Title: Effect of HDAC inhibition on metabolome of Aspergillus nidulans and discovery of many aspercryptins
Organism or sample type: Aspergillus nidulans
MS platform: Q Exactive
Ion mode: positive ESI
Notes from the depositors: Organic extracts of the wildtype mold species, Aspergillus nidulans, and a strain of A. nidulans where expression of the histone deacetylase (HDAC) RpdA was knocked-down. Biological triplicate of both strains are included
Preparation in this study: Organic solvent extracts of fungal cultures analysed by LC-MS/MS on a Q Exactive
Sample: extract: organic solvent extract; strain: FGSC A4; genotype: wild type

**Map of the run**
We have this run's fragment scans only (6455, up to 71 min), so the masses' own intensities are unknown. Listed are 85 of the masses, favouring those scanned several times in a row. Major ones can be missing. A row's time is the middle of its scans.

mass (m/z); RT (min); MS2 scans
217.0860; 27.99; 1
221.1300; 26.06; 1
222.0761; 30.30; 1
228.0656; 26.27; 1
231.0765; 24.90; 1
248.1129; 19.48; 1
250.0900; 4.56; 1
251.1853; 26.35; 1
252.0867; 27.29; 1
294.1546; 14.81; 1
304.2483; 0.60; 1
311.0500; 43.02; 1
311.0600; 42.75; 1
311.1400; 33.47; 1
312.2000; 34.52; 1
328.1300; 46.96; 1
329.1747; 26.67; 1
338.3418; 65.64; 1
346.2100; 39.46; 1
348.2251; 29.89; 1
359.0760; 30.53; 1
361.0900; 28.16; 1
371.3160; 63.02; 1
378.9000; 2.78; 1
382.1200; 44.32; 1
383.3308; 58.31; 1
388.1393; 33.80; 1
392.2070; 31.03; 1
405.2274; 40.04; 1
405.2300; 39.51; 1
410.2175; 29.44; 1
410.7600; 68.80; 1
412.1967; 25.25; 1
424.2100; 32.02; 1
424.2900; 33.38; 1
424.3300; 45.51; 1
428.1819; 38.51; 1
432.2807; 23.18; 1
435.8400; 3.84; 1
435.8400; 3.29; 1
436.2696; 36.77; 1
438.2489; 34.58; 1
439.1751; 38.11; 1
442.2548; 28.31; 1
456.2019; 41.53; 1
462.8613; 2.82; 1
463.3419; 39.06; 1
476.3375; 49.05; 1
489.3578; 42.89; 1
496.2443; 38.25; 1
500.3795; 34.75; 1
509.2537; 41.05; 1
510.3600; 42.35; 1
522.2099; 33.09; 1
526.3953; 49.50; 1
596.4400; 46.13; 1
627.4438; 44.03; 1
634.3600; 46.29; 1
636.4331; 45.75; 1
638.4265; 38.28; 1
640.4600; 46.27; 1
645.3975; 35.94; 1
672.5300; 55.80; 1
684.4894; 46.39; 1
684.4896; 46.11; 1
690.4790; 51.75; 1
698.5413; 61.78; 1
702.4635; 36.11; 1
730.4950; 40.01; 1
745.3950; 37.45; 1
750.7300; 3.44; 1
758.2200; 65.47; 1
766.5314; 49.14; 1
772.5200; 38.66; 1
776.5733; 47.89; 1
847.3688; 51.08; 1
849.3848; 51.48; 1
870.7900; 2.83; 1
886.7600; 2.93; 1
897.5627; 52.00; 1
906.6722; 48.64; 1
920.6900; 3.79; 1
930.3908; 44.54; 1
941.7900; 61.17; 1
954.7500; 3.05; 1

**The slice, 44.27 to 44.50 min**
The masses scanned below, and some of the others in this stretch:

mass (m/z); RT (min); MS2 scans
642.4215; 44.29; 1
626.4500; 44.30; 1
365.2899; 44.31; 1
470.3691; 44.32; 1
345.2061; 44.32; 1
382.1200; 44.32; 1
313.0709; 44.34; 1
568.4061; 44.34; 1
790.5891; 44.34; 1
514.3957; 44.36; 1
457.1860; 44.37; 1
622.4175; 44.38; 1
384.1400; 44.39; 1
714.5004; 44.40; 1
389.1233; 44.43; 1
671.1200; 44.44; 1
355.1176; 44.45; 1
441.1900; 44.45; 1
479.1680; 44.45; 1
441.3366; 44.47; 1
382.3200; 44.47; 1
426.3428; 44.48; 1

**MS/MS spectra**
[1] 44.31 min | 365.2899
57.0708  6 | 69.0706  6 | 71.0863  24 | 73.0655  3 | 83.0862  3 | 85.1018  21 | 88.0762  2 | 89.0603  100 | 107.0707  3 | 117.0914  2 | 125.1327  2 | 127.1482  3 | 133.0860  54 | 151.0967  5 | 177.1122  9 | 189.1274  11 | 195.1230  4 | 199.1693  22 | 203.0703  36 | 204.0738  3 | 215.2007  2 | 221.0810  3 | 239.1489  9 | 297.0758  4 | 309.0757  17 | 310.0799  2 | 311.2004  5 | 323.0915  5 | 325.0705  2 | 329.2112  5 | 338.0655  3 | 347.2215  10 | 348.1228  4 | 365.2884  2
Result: The ion is C19H41O6+. (p = 1.00). Likely class: Organooxygen compounds.
Annotated peaks: m/z 57.0708 C4H9+ | m/z 69.0706 C5H9+ | m/z 71.0863 C5H11+ | m/z 85.1018 C6H13+ | m/z 89.0603 C4H9O2+ | m/z 133.0860 C6H13O3+ | m/z 151.0967 C6H15O4+ | m/z 177.1122 C8H17O4+ | m/z 189.1274 C13H17O+ | m/z 199.1693 C12H23O2+ | m/z 239.1489 C10H23O6+ | m/z 365.2884 C19H41O6+ precursor

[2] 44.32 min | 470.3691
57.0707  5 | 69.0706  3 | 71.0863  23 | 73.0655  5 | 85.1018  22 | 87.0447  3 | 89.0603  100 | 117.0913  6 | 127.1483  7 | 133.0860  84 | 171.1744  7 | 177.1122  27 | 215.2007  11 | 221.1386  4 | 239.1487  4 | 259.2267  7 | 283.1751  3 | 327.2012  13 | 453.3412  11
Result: Tentatively CCCCCCCCCOCCOCCOCCOCCOCCOCCOCCO (C23H48O8, [M+NH4]+). (p = 0.62). Likely class: Organooxygen compounds.
Possible structures for C23H48O8 [M+NH4]+ (probability): CCCCCCCCCOCCOCCOCCOCCOCCOCCOCCO 0.62 | none of these 0.38
Annotated peaks: m/z 57.0707 C4H9+ | m/z 71.0863 C5H11+ | m/z 73.0655 C4H9O+ | m/z 85.1018 C6H13+ | m/z 89.0603 C4H9O2+ | m/z 117.0913 C6H13O2+ | m/z 127.1483 C9H19+ | m/z 133.0860 C6H13O3+ | m/z 171.1744 C11H23O+ | m/z 177.1122 C8H17O4+ | m/z 215.2007 C13H27O2+ | m/z 327.2012 C14H31O8+ | m/z 453.3412 C23H49O8+

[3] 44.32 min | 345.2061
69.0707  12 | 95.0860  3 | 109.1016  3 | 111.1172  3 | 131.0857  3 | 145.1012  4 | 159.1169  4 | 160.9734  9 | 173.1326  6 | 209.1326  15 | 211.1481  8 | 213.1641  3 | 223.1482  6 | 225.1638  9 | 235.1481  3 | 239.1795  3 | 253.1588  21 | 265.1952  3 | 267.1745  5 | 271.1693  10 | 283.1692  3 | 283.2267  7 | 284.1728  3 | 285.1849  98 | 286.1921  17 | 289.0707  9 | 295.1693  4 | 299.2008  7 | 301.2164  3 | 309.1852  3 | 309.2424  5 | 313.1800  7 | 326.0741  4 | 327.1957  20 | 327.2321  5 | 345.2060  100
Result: C21H29O4+; most likely C21H28O4 as [M+H]+. No structure assigned. (p = 0.80).
Annotated peaks: m/z 69.0707 C5H9+ | m/z 145.1012 C11H13+ | m/z 159.1169 C12H15+ | m/z 173.1326 C13H17+ | m/z 209.1326 C16H17+ | m/z 211.1481 C16H19+ | m/z 223.1482 C17H19+ | m/z 225.1638 C17H21+ | m/z 253.1588 C18H21O+ | m/z 267.1745 C19H23O+ | m/z 271.1693 C18H23O2+ | m/z 285.1849 C19H25O2+ | m/z 286.1921 C19H26O2+• | m/z 295.1693 C20H23O2+ | m/z 299.2008 C20H27O2+ | m/z 313.1800 C20H25O3+ | m/z 327.1957 C21H27O3+ | m/z 345.2060 C21H29O4+ precursor

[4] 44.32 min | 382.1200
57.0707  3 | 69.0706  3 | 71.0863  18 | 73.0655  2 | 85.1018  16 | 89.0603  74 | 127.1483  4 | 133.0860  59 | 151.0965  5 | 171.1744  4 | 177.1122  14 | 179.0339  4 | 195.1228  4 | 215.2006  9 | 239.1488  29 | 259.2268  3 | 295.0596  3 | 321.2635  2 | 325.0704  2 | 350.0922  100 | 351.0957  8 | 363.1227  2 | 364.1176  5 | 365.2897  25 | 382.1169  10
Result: Low-mass fragments fit 89.0603 C4H9O2+, 85.1018 C6H13+, 71.0863 C5H11+. Often a marker: 89.0603 (polyethylene glycol unit); isomers are possible. No formula scored well. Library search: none.

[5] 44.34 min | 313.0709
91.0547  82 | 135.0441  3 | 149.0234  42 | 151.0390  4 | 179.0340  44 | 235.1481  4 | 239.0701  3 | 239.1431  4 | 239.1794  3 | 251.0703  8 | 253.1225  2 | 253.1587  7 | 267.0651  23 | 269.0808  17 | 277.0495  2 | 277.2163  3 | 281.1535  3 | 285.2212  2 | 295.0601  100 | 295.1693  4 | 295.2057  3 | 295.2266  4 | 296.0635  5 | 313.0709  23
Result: The ion is C17H13O6+. (p = 1.00).
Annotated peaks: m/z 91.0547 C7H7+ | m/z 149.0234 C8H5O3+ | m/z 179.0340 C9H7O4+ | m/z 251.0703 C16H11O3+ | m/z 267.0651 C16H11O4+ | m/z 269.0808 C16H13O4+ | m/z 295.0601 C17H11O5+ | m/z 313.0709 C17H13O6+ precursor

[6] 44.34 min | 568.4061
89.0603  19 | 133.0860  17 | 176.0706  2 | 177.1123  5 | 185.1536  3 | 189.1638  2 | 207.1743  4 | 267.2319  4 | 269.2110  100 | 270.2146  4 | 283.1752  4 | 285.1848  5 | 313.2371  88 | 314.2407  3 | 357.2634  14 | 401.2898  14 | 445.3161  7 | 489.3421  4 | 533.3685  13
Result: Best ion formula, uncertain: C28H58NO10+. (p = 0.69).
Annotated peaks: m/z 89.0603 C4H9O2+ | m/z 133.0860 C6H13O3+ | m/z 177.1123 C8H17O4+ | m/z 267.2319 C17H31O2+ | m/z 269.2110 C16H29O3+ | m/z 285.1848 C19H25O2+ | m/z 533.3685 C28H53O9+

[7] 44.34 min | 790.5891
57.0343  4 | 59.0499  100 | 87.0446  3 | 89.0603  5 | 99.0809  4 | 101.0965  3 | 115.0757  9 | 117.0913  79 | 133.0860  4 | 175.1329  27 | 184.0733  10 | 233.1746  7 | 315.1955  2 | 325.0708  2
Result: [M+NH4]+ of C39H80O14, probably CC(O)COC(C)COC(C)COC(C)COC(C)COC(C)COC(C)COC(C)COC(C)COC(C)COC(C)COC(C)COC(C)CO. (p = 0.76).
Possible structures for C39H80O14 [M+NH4]+ (probability): CC(O)COC(C)COC(C)COC(C)COC(C)COC(C)COC(C)COC(C)COC(C)COC(C)COC(C)COC(C)COC(C)CO 0.76 | none of these 0.24
Annotated peaks: m/z 57.0343 C3H5O+ | m/z 59.0499 C3H7O+ | m/z 89.0603 C4H9O2+ (piece *COC(C)CO) | m/z 115.0757 C6H11O2+ | m/z 117.0913 C6H13O2+ | m/z 175.1329 C9H19O3+ | m/z 233.1746 C12H25O4+

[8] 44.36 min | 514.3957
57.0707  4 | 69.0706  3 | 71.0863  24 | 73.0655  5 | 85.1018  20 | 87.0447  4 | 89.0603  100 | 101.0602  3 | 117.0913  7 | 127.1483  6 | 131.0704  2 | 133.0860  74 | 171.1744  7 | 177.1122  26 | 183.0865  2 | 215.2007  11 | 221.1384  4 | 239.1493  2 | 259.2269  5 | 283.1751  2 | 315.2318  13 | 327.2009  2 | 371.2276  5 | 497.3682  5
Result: C25H56NO9+; most likely C25H52O9 as [M+NH4]+. No structure assigned. (p = 0.93). Likely class: Organooxygen compounds.
Possible structures for C25H52O9 [M+NH4]+ (probability): CCCCCCCCCOCCOCCOCCOCCOCCOCCOCCOCCO 0.46 | CC(C)CCCCCCOCCOCCOCCOCCOCCOCCOCCOCCO (in silico) 0.03 | none of these 0.51
Annotated peaks: m/z 57.0707 C4H9+ | m/z 71.0863 C5H11+ | m/z 73.0655 C4H9O+ | m/z 85.1018 C6H13+ | m/z 87.0447 C4H7O2+ | m/z 89.0603 C4H9O2+ | m/z 117.0913 C6H13O2+ | m/z 127.1483 C9H19+ | m/z 133.0860 C6H13O3+ | m/z 171.1744 C11H23O+ | m/z 177.1122 C8H17O4+ | m/z 215.2007 C13H27O2+ | m/z 221.1384 C10H21O5+ | m/z 259.2269 C15H31O3+ | m/z 371.2276 C16H35O9+ | m/z 497.3682 C25H53O9+

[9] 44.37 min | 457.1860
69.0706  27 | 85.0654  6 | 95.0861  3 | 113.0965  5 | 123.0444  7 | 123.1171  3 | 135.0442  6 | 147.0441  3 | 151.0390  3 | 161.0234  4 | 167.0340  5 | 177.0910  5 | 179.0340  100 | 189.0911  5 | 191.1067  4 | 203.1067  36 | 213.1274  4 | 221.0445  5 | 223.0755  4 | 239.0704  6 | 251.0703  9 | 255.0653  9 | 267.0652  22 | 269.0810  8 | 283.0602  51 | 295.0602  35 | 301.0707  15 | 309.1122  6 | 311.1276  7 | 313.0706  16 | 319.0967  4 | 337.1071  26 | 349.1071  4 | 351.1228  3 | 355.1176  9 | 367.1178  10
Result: C25H29O8+; most likely C25H28O8 as [M+H]+. No structure assigned. (p = 0.85).
Annotated peaks: m/z 69.0706 C5H9+ | m/z 85.0654 C5H9O+ | m/z 113.0965 C7H13O+ | m/z 123.0444 C7H7O2+ | m/z 135.0442 C8H7O2+ | m/z 161.0234 C9H5O3+ | m/z 167.0340 C8H7O4+ | m/z 177.0910 C11H13O2+ | m/z 179.0340 C9H7O4+ | m/z 189.0911 C12H13O2+ | m/z 203.1067 C13H15O2+ | m/z 213.1274 C15H17O+ | m/z 221.0445 C11H9O5+ | m/z 239.0704 C15H11O3+ | m/z 251.0703 C16H11O3+ | m/z 255.0653 C15H11O4+ | m/z 267.0652 C16H11O4+ | m/z 269.0810 C16H13O4+ | m/z 283.0602 C16H11O5+ | m/z 295.0602 C17H11O5+ | m/z 301.0707 C16H13O6+ | m/z 309.1122 C19H17O4+ | m/z 311.1276 C19H19O4+ | m/z 313.0706 C17H13O6+ | m/z 337.1071 C20H17O5+ | m/z 355.1176 C20H19O6+ | m/z 367.1178 C21H19O6+

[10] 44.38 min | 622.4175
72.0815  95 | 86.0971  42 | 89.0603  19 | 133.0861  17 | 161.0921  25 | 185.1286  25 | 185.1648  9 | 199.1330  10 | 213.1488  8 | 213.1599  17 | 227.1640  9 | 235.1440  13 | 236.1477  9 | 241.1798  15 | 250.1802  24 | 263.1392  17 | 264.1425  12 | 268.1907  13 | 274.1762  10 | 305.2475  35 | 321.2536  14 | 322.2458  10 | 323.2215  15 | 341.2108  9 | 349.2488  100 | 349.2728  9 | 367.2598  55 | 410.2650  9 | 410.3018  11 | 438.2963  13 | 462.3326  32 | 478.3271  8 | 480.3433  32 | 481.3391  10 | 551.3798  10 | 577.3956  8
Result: C32H56N5O7+; most likely C32H55N5O7 as [M+H]+. No structure assigned. (p = 0.98). Likely class: Peptidomimetics.
Annotated peaks: m/z 72.0815 C4H10N+ | m/z 86.0971 C5H12N+ | m/z 161.0921 C6H13N2O3+ | m/z 185.1286 C9H17N2O2+ | m/z 185.1648 C10H21N2O+ | m/z 199.1330 C11H19O3+ | m/z 213.1488 C12H21O3+ | m/z 213.1599 C11H21N2O2+ | m/z 227.1640 C13H23O3+ | m/z 235.1440 C13H19N2O2+ | m/z 241.1798 C14H25O3+ | m/z 250.1802 C15H24NO2+ | m/z 263.1392 C14H19N2O3+ | m/z 268.1907 C15H26NO3+ | m/z 274.1762 C12H24N3O4+ | m/z 305.2475 C20H33O2+ | m/z 321.2536 C19H33N2O2+ | m/z 322.2458 C13H32N5O4+ | m/z 349.2488 C20H33N2O3+ | m/z 367.2598 C20H35N2O4+ | m/z 410.2650 C21H36N3O5+ | m/z 410.3018 C22H40N3O4+ | m/z 438.2963 C23H40N3O5+ | m/z 462.3326 C26H44N3O4+ | m/z 480.3433 C26H46N3O5+ | m/z 481.3391 C25H45N4O5+ | m/z 551.3798 C29H51N4O6+ | m/z 577.3956 C31H53N4O6+

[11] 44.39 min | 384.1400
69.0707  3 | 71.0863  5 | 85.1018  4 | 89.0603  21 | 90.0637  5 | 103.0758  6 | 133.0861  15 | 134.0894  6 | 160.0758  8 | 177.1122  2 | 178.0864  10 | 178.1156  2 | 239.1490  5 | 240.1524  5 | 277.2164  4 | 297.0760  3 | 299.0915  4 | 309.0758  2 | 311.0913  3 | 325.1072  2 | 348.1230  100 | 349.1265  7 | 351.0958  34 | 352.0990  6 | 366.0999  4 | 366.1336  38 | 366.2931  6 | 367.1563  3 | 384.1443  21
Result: Low-mass fragments fit 103.0758 C5H11O2+, 89.0603 C4H9O2+, 71.0863 C5H11+. Often a marker: 89.0603 (polyethylene glycol unit); isomers are possible. No formula scored well. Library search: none.

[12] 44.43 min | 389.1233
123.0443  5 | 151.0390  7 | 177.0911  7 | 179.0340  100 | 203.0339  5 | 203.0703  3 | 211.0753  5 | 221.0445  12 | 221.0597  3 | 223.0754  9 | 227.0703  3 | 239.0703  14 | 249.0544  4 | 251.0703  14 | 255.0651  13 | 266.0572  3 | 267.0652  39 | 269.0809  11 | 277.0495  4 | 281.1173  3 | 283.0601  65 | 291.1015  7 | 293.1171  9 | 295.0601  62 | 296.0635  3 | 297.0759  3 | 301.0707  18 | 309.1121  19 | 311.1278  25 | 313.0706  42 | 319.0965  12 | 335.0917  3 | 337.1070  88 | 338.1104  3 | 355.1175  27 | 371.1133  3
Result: C20H21O8+; most likely C20H20O8 as [M+H]+. No structure assigned. (p = 0.96).
Annotated peaks: m/z 123.0443 C7H7O2+ | m/z 151.0390 C8H7O3+ | m/z 177.0911 C11H13O2+ | m/z 179.0340 C9H7O4+ | m/z 203.0339 C11H7O4+ | m/z 211.0753 C14H11O2+ | m/z 221.0445 C11H9O5+ | m/z 223.0754 C15H11O2+ | m/z 239.0703 C15H11O3+ | m/z 251.0703 C16H11O3+ | m/z 255.0651 C15H11O4+ | m/z 267.0652 C16H11O4+ | m/z 269.0809 C16H13O4+ | m/z 283.0601 C16H11O5+ | m/z 291.1015 C19H15O3+ | m/z 293.1171 C19H17O3+ | m/z 295.0601 C17H11O5+ | m/z 301.0707 C16H13O6+ | m/z 309.1121 C19H17O4+ | m/z 311.1278 C19H19O4+ | m/z 313.0706 C17H13O6+

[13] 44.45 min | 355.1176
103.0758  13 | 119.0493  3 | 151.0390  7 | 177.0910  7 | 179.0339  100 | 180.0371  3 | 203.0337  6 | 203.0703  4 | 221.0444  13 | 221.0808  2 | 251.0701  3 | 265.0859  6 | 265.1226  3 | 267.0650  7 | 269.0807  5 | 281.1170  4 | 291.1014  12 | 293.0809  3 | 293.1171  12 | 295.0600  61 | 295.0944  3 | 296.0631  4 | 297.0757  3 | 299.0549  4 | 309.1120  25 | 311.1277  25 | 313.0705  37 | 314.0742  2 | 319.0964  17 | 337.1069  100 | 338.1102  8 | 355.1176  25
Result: The ion is C20H19O6+. (p = 1.00).
Annotated peaks: m/z 103.0758 C5H11O2+ | m/z 151.0390 C8H7O3+ | m/z 177.0910 C11H13O2+ | m/z 179.0339 C9H7O4+ | m/z 203.0337 C11H7O4+ | m/z 203.0703 C12H11O3+ | m/z 221.0444 C11H9O5+ | m/z 265.0859 C17H13O3+ | m/z 267.0650 C16H11O4+ | m/z 269.0807 C16H13O4+ | m/z 291.1014 C19H15O3+ | m/z 293.1171 C19H17O3+ | m/z 295.0600 C17H11O5+ | m/z 299.0549 C16H11O6+ | m/z 309.1120 C19H17O4+ | m/z 311.1277 C19H19O4+ | m/z 313.0705 C17H13O6+ | m/z 319.0964 C20H15O4+ | m/z 337.1069 C20H17O5+ | m/z 355.1176 C20H19O6+ precursor

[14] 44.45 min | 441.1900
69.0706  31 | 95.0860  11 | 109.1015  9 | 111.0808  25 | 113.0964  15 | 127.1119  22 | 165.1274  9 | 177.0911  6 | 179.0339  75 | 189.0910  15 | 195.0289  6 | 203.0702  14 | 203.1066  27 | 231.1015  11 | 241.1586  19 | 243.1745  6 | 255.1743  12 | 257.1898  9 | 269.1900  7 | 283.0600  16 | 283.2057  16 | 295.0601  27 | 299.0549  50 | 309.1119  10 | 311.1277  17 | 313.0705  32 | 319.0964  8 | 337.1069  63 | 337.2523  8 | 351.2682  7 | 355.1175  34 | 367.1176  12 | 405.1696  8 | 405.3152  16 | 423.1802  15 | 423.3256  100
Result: C25H29O7+; most likely C25H28O7 as [M+H]+. No structure assigned. (p = 0.94).
Annotated peaks: m/z 69.0706 C5H9+ | m/z 95.0860 C7H11+ | m/z 109.1015 C8H13+ | m/z 111.0808 C7H11O+ | m/z 113.0964 C7H13O+ | m/z 127.1119 C8H15O+ | m/z 165.1274 C11H17O+ | m/z 177.0911 C11H13O2+ | m/z 179.0339 C9H7O4+ | m/z 189.0910 C12H13O2+ | m/z 195.0289 C9H7O5+ | m/z 203.0702 C12H11O3+ | m/z 203.1066 C13H15O2+ | m/z 231.1015 C14H15O3+ | m/z 241.1586 C17H21O+ | m/z 243.1745 C17H23O+ | m/z 255.1743 C18H23O+ | m/z 257.1898 C18H25O+ | m/z 269.1900 C19H25O+ | m/z 283.0600 C16H11O5+ | m/z 295.0601 C17H11O5+ | m/z 299.0549 C16H11O6+ | m/z 309.1119 C19H17O4+ | m/z 311.1277 C19H19O4+ | m/z 313.0705 C17H13O6+ | m/z 337.1069 C20H17O5+ | m/z 355.1175 C20H19O6+ | m/z 367.1176 C21H19O6+ | m/z 405.1696 C25H25O5+ | m/z 423.1802 C25H27O6+

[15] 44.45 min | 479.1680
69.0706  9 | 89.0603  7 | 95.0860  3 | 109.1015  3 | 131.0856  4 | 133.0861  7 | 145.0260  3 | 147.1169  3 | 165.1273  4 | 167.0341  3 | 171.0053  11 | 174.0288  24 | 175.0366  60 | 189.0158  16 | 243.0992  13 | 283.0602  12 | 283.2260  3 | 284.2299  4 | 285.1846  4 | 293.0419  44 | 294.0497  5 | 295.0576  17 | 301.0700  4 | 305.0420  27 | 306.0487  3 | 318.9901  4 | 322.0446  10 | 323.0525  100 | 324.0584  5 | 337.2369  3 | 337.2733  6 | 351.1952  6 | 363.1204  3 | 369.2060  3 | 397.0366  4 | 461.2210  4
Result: C25H28NaO8+; most likely C25H28O8 as [M+Na]+. No structure assigned. (p = 0.82).
Annotated peaks: m/z 69.0706 C5H9+ | m/z 89.0603 C4H9O2+ | m/z 131.0856 C10H11+ | m/z 133.0861 C6H13O3+ | m/z 165.1273 C11H17O+ | m/z 174.0288 C8H7NaO3+• | m/z 175.0366 C8H8NaO3+ | m/z 189.0158 C8H6NaO4+ | m/z 243.0992 C13H16NaO3+ | m/z 283.0602 C16H11O5+ | m/z 293.0419 C15H10NaO5+ | m/z 295.0576 C15H12NaO5+ | m/z 305.0420 C16H10NaO5+ | m/z 322.0446 C16H11NaO6+• | m/z 323.0525 C16H12NaO6+

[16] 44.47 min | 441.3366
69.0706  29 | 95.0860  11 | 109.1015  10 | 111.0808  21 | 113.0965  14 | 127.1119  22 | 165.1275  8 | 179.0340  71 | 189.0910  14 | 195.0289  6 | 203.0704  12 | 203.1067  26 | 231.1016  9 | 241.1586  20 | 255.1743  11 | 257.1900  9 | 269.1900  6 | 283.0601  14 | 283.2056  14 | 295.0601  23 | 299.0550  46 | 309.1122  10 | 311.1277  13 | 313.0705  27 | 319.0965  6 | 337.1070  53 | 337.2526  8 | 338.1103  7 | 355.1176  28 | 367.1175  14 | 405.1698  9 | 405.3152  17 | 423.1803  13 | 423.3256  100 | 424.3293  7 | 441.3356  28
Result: The ion is C29H45O3+.

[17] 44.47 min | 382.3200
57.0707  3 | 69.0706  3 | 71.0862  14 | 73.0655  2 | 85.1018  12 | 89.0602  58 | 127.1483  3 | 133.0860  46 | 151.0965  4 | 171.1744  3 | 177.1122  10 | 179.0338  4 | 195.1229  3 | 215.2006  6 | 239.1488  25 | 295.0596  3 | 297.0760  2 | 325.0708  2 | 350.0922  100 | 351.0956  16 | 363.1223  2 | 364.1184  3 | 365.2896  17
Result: Low-mass fragments fit 89.0602 C4H9O2+, 85.1018 C6H13+, 71.0862 C5H11+. Often a marker: 89.0602 (polyethylene glycol unit); isomers are possible. No formula scored well. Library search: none.

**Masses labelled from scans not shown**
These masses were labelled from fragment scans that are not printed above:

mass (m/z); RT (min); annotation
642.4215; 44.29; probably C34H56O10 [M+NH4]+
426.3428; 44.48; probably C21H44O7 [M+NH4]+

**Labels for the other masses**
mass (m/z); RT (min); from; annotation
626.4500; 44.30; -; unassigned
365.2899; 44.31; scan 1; C19H41O6+, in a PEG-type series, so probably a contaminant
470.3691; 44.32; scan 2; tentatively CCCCCCCCCOCCOCCOCCOCCOCCOCCOCCO, C23H48O8 [M+NH4]+, usually a lab contaminant
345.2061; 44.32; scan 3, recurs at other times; probably C21H28O4 [M+H]+ (perhaps background, or a peak's tail)
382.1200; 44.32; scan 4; unassigned
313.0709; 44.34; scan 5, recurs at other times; C17H13O6+ (perhaps background, or a peak's tail)
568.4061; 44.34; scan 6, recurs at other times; tentatively C28H58NO10+ (perhaps background, or a peak's tail)
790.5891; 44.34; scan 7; likely CC(O)COC(C)COC(C)COC(C)COC(C)COC(C)COC(C)COC(C)COC(C)COC(C)COC(C)COC(C)COC(C)CO, C39H80O14 [M+NH4]+, usually a lab contaminant
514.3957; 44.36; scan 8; probably C25H52O9 [M+NH4]+
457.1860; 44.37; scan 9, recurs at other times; probably C25H28O8 [M+H]+ (perhaps background, or a peak's tail)
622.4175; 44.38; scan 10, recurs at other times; probably C32H55N5O7 [M+H]+ (perhaps background, or a peak's tail)
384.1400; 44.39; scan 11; unassigned
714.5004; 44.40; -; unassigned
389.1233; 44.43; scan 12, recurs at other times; probably C20H20O8 [M+H]+ (perhaps background, or a peak's tail)
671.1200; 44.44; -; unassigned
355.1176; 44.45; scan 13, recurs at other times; C20H19O6+ (perhaps background, or a peak's tail)
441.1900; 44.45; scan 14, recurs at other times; probably C25H28O7 [M+H]+ (perhaps background, or a peak's tail)
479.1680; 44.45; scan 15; probably C25H28O8 [M+Na]+
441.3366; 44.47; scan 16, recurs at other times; probably C29H45O3+ (perhaps background, or a peak's tail)
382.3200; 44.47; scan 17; unassigned